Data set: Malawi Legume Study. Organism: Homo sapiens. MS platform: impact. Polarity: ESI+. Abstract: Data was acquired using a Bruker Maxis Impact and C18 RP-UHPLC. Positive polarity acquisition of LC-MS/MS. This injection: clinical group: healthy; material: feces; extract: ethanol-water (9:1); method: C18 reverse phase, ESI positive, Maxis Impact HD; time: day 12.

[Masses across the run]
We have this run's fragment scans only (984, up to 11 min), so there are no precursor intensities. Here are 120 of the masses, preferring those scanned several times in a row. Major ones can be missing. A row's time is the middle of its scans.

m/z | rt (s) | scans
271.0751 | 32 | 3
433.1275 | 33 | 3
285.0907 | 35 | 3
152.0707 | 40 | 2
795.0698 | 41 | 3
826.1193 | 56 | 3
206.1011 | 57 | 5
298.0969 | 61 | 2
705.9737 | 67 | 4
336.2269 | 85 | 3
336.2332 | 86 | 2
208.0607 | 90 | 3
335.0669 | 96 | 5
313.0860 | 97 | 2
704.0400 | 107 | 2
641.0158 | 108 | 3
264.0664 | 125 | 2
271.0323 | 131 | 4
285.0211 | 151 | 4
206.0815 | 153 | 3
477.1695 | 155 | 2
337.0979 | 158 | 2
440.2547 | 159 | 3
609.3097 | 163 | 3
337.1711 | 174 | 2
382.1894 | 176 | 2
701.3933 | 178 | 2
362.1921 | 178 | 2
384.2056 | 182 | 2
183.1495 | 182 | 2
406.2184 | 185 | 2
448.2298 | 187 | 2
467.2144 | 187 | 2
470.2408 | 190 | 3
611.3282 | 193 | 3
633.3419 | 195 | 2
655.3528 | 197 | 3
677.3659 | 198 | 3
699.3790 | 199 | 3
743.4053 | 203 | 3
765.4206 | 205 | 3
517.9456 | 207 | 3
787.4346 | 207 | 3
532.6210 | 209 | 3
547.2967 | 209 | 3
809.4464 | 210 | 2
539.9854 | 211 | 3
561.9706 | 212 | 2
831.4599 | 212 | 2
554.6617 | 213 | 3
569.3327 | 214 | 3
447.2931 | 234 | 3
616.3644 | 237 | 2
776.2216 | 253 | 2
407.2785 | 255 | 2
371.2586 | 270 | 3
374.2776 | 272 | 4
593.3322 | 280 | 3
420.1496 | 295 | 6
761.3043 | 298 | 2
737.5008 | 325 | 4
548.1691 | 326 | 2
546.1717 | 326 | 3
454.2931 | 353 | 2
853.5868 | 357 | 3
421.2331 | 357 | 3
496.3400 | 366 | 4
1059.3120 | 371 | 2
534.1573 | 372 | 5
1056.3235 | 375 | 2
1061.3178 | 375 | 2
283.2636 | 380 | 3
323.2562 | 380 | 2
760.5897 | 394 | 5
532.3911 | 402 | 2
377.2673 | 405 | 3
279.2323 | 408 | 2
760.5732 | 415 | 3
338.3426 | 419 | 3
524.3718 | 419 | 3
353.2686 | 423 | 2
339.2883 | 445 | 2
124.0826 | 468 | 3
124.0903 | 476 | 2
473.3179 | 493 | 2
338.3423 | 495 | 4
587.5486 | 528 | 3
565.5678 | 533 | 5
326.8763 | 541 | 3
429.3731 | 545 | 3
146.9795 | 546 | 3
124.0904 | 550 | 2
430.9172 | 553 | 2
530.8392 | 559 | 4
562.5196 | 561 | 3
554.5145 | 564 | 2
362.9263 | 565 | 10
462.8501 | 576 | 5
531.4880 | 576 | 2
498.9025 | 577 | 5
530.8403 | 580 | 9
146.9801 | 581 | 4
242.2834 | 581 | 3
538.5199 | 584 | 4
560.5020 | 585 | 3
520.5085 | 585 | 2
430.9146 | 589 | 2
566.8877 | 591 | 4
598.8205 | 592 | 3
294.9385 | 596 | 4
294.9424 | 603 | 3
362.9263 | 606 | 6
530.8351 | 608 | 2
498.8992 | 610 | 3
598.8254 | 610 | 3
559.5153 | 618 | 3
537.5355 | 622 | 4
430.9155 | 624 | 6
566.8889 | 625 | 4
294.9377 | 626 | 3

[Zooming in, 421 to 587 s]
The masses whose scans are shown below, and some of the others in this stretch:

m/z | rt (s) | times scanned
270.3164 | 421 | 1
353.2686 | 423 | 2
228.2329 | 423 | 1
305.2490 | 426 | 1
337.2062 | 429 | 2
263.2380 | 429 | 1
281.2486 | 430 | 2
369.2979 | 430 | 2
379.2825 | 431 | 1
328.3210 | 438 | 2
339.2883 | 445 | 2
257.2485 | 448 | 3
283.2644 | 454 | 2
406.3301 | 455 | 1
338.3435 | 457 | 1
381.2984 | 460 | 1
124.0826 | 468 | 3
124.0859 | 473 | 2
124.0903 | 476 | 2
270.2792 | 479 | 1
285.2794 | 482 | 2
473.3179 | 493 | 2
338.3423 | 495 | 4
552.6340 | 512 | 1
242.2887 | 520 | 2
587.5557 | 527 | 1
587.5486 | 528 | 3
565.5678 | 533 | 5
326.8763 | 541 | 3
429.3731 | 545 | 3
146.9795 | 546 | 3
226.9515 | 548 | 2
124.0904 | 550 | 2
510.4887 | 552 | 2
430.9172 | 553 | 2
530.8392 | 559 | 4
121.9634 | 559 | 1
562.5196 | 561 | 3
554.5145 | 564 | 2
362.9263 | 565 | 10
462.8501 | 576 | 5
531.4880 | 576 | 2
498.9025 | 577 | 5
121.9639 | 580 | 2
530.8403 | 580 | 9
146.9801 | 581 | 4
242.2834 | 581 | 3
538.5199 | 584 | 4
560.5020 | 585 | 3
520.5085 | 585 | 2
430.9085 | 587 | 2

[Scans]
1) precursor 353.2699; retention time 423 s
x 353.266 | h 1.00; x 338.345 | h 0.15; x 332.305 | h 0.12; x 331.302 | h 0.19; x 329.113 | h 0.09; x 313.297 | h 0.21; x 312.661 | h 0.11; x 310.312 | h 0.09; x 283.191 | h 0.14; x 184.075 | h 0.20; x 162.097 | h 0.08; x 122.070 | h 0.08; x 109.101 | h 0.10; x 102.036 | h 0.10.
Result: Low-mass fragments fit 109.101 C8H13+.

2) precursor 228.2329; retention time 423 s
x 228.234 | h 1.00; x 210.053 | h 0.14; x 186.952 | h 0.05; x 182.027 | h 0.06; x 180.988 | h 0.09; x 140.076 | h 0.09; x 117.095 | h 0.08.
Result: Ion formula probably C14H30NO+. This scan alone may not settle the call.

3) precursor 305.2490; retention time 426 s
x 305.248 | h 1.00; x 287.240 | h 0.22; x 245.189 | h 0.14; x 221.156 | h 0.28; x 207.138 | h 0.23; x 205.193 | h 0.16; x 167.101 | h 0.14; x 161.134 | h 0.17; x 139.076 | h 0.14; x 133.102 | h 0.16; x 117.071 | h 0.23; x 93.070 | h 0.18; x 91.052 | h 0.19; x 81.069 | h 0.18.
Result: Composition C20H33O2+; not identified further.

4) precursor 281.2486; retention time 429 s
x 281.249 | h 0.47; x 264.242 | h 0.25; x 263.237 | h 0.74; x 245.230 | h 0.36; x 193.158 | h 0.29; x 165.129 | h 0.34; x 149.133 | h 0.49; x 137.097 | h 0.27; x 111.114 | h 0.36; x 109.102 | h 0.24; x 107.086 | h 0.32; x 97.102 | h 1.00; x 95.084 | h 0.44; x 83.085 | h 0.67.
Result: Likely formula C18H32O2 ([M+H]+, ion C18H33O2+). Estimated probability 0.79. Likely class: Fatty Acyls.
Peaks:
m/z 83.085 C6H11+
m/z 97.102 C7H13+
m/z 107.086 C8H11+
m/z 109.102 C8H13+
m/z 137.097 C9H13O+
m/z 149.133 C11H17+
m/z 165.129 C11H17O+
m/z 193.158 C13H21O+ (loss of C5H12O)
m/z 263.237 C18H31O+ (loss of H2O)
m/z 281.249 C18H33O2+ (precursor)

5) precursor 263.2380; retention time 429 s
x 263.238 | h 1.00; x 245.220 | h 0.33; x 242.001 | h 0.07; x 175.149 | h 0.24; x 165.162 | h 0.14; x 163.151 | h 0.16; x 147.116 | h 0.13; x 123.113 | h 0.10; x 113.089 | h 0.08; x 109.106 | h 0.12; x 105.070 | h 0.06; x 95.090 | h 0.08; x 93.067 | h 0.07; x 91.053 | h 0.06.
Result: Comes out with scan 4, and together they fit one molecule, C18H32O2, as [M+H]+ there and [M+H-H2O]+ here. That would make the ion C18H31O+.

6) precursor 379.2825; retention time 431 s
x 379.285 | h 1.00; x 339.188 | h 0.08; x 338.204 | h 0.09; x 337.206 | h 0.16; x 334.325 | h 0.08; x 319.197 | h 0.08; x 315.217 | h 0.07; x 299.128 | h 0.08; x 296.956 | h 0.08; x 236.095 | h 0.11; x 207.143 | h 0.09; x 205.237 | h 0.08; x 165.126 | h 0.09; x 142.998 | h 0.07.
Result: Ion formula probably C23H39O4+. This scan alone may not settle the call.

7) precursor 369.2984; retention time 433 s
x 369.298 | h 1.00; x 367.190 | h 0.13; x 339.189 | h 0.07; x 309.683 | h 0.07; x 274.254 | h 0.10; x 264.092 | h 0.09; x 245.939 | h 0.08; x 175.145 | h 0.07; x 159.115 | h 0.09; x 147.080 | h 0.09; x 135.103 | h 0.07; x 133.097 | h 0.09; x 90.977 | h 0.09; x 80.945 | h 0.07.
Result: Ion formula probably C22H41O4+. This scan alone may not settle the call.

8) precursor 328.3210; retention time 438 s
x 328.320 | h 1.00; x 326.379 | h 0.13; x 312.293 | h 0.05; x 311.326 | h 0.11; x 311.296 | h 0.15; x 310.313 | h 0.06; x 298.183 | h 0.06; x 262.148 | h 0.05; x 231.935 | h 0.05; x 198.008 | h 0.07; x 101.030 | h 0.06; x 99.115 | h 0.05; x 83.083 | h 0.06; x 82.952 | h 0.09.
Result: Composition C20H42NO2+; not identified further.

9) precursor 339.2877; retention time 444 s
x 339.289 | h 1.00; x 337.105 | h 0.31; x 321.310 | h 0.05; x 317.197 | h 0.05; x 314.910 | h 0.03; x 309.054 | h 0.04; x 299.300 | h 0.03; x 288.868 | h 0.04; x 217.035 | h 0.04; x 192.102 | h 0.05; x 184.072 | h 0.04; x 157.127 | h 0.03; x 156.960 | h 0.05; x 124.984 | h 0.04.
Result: Ion formula probably C21H39O3+. This scan alone may not settle the call.

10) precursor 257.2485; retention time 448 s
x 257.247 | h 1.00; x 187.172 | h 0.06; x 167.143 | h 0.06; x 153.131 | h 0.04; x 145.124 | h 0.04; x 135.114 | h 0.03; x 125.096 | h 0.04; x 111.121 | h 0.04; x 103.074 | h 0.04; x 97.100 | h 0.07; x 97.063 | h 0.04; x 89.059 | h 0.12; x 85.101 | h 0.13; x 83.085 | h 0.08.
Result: Composition C16H33O2+; not identified further.

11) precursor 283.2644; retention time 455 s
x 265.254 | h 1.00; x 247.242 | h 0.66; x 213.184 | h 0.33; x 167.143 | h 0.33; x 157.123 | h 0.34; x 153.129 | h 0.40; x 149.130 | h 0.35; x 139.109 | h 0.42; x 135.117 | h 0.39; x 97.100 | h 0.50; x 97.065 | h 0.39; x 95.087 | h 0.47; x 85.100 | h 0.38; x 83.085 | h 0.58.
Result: Composition C18H35O2+; not identified further. Estimated probability 1.00.
Peaks:
m/z 83.085 C6H11+
m/z 85.100 C6H13+
m/z 95.087 C7H11+
m/z 97.065 C6H9O+
m/z 97.100 C7H13+
m/z 135.117 C10H15+
m/z 157.123 C9H17O2+
m/z 167.143 C11H19O+
m/z 213.184 C13H25O2+ (loss of C5H10)
m/z 247.242 C18H31+ (loss of 2 H2O)
m/z 265.254 C18H33O+ (loss of H2O)

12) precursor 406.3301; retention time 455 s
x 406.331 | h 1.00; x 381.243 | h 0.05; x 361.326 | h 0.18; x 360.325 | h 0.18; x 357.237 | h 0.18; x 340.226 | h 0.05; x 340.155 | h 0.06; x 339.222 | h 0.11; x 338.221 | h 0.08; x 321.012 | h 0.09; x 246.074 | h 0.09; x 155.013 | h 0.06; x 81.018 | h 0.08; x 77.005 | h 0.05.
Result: Composition C25H44NO3+; not identified further. This scan alone may not settle the call.

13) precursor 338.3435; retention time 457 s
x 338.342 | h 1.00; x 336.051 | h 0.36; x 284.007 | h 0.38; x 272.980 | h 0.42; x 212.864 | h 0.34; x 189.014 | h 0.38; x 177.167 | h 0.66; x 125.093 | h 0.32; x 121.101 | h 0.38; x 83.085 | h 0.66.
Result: Composition C22H44NO+; not identified further. This scan alone may not settle the call.

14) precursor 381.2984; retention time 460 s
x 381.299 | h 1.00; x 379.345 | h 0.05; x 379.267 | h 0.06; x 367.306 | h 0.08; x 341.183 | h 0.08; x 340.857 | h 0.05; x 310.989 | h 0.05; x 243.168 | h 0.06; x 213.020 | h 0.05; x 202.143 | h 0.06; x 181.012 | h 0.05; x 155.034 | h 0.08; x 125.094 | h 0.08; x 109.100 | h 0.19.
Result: Ion formula probably C23H41O4+. This scan alone may not settle the call.

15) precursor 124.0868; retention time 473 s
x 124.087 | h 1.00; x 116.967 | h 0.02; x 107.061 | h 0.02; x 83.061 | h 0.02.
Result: Composition C6H10N3+; not identified further. Estimated probability 1.00.
Peaks:
m/z 83.061 C4H7N2+ (loss of C2H3N)
m/z 107.061 C6H7N2+ (loss of NH3)
m/z 124.087 C6H10N3+ (precursor)

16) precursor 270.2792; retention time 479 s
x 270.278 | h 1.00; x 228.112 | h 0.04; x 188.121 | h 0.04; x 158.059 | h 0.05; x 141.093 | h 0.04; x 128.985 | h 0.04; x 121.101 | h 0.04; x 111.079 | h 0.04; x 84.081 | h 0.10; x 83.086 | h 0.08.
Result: Composition C17H36NO+; not identified further. Estimated probability 0.91.
Peaks:
m/z 83.086 C6H11+
m/z 84.081 C5H10N+
m/z 111.079 C7H11O+
m/z 121.101 C9H13+
m/z 270.278 C17H36NO+ (precursor)

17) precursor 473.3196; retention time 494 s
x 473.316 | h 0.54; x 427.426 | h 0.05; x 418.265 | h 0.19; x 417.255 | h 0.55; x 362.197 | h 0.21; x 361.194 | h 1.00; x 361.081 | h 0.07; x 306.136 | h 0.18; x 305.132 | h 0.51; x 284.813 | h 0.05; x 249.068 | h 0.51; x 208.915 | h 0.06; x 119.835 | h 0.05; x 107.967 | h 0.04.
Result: Likely formula C29H45O3P ([M+H]+, ion C29H46O3P+). Estimated probability 0.91.
Peaks:
m/z 249.068 C13H14O3P+
m/z 305.132 C17H22O3P+
m/z 361.194 C21H30O3P+
m/z 417.255 C25H38O3P+ (loss of C4H8)
m/z 473.316 C29H46O3P+ (precursor)
Possible structures for C29H45O3P [M+H]+ (probability):
CC(C)(C)c1ccc(OP(C)(=O)Oc2ccc(C(C)(C)C)cc2C(C)(C)C)c(C(C)(C)C)c1 0.25
bis(2,4-ditert-butylphenyl) methyl phosphite, COP(Oc1ccc(C(C)(C)C)cc1C(C)(C)C)Oc1ccc(C(C)(C)C)cc1C(C)(C)C 0.14
Cc1cc(C(C)(C)C)c(OP(O)Oc2ccc(C(C)(C)C)cc2C(C)(C)C)c(C(C)(C)C)c1 0.11
not listed 0.50

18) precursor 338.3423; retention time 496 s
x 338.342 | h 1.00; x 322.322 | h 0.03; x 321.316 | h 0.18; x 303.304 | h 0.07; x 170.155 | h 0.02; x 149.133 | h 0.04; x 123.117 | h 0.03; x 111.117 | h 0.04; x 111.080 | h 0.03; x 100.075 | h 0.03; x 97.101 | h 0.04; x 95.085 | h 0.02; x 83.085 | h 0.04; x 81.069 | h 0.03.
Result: C22H43NO, seen as [M+H]+: FA 22:1 amide.
Peaks:
m/z 81.069 C6H9+
m/z 83.085 C6H11+
m/z 95.085 C7H11+
m/z 97.101 C7H13+
m/z 100.075 C5H10NO+
m/z 111.080 C7H11O+
m/z 111.117 C8H15+
m/z 123.117 C9H15+
m/z 149.133 C11H17+
m/z 170.155 C10H20NO+
m/z 303.304 C22H39+ (loss of H2O + NH3)
m/z 321.316 C22H41O+ (loss of NH3)
m/z 338.342 C22H44NO+ (precursor)

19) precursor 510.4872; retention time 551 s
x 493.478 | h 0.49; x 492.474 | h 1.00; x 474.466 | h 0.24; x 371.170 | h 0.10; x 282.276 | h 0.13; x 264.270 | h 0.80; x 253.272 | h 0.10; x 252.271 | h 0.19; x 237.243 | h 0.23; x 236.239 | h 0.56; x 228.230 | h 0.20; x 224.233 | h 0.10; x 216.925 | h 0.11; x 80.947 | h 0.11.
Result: Lipid: Cer 32:1;O2 (C32H63NO3, [M+H]+). Sum composition; the individual chains are not resolved.
Peaks:
m/z 264.270 C18H34N+
m/z 474.466 C32H60NO+ (loss of 2 H2O)

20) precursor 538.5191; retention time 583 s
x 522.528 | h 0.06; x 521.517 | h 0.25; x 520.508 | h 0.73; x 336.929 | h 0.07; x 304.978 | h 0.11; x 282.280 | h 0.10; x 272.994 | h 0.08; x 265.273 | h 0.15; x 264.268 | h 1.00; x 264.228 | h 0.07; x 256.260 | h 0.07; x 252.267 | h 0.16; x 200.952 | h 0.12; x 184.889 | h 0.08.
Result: ceramide; Cer 18:1;O2/16:0; C34H67NO3; [M+H]+.
Peaks:
m/z 252.267 C17H34N+
m/z 264.268 C18H34N+
m/z 282.280 C18H36NO+
m/z 520.508 C34H66NO2+ (loss of H2O)

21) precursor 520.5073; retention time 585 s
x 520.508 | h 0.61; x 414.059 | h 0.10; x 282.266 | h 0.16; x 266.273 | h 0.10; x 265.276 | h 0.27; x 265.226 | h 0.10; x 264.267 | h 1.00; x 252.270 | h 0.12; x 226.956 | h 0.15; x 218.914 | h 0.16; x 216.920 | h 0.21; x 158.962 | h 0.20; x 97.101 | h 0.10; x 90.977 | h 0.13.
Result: Comes out with scan 20, and the two masses fit one molecule, C34H67NO3, as [M+H]+ there and [M+H-H2O]+ here. So this ion is probably C34H66NO2+.
Peaks:
m/z 97.101 C7H13+
m/z 252.270 C17H34N+
m/z 264.267 C18H34N+
m/z 520.508 C34H66NO2+ (precursor)

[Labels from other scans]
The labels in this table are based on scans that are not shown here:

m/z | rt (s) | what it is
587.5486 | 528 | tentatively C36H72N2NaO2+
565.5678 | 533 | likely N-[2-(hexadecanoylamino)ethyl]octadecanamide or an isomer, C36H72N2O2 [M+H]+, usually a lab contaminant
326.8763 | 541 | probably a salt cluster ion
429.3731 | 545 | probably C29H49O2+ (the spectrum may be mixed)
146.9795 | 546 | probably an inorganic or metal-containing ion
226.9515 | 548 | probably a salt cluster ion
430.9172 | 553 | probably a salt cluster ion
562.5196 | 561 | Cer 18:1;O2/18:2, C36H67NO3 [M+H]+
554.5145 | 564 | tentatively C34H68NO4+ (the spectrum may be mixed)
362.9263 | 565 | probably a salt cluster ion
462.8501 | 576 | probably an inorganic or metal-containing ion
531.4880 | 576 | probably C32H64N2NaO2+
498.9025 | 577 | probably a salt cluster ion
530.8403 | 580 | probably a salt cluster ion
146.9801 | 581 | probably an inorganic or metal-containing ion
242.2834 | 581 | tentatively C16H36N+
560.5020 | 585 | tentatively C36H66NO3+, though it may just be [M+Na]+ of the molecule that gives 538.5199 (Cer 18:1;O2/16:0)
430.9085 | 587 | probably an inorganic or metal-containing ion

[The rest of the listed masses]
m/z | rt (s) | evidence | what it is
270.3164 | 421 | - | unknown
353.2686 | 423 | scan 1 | unknown
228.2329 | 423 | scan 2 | tentatively C14H30NO+
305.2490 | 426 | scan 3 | probably C20H33O2+
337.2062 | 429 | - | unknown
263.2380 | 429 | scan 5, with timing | probably [M+H-H2O]+ of the molecule that gives 281.2486 (C18H32O2)
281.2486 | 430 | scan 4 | probably C18H32O2 [M+H]+
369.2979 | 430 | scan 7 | tentatively C22H41O4+
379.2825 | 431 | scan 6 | tentatively C23H39O4+
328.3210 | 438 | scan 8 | probably C20H42NO2+
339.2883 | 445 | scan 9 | tentatively C21H39O3+
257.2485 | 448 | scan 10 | probably C16H33O2+
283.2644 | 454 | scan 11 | C18H35O2+
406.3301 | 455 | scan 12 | probably C25H44NO3+
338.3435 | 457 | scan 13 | probably C22H44NO+
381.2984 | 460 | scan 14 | tentatively C23H41O4+
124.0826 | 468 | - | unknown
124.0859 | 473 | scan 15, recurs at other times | C6H10N3+ (perhaps background, or a peak's tail)
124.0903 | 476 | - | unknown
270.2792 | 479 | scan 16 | C17H36NO+
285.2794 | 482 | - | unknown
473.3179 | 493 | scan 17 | probably C29H45O3P [M+H]+
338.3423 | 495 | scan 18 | putatively FA 22:1 amide, C22H43NO [M+H]+, usually a lab contaminant
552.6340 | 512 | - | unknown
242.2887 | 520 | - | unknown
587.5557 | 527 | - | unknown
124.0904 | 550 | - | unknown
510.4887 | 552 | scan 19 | Cer 32:1;O2, C32H63NO3 [M+H]+
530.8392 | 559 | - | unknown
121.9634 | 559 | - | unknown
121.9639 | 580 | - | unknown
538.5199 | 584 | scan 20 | Cer 18:1;O2/16:0, C34H67NO3 [M+H]+
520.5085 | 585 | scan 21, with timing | probably [M+H-H2O]+ of the molecule that gives 538.5199 (Cer 18:1;O2/16:0)

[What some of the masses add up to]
- At 430 s, 2 masses probably come from one molecule, C18H32O2: 281.2486 [M+H]+ and 263.2380 [M+H-H2O]+.
- At 584 s, 2 masses probably come from one molecule, Cer 18:1;O2/16:0 (C34H67NO3): 538.5199 [M+H]+ and 520.5085 [M+H-H2O]+.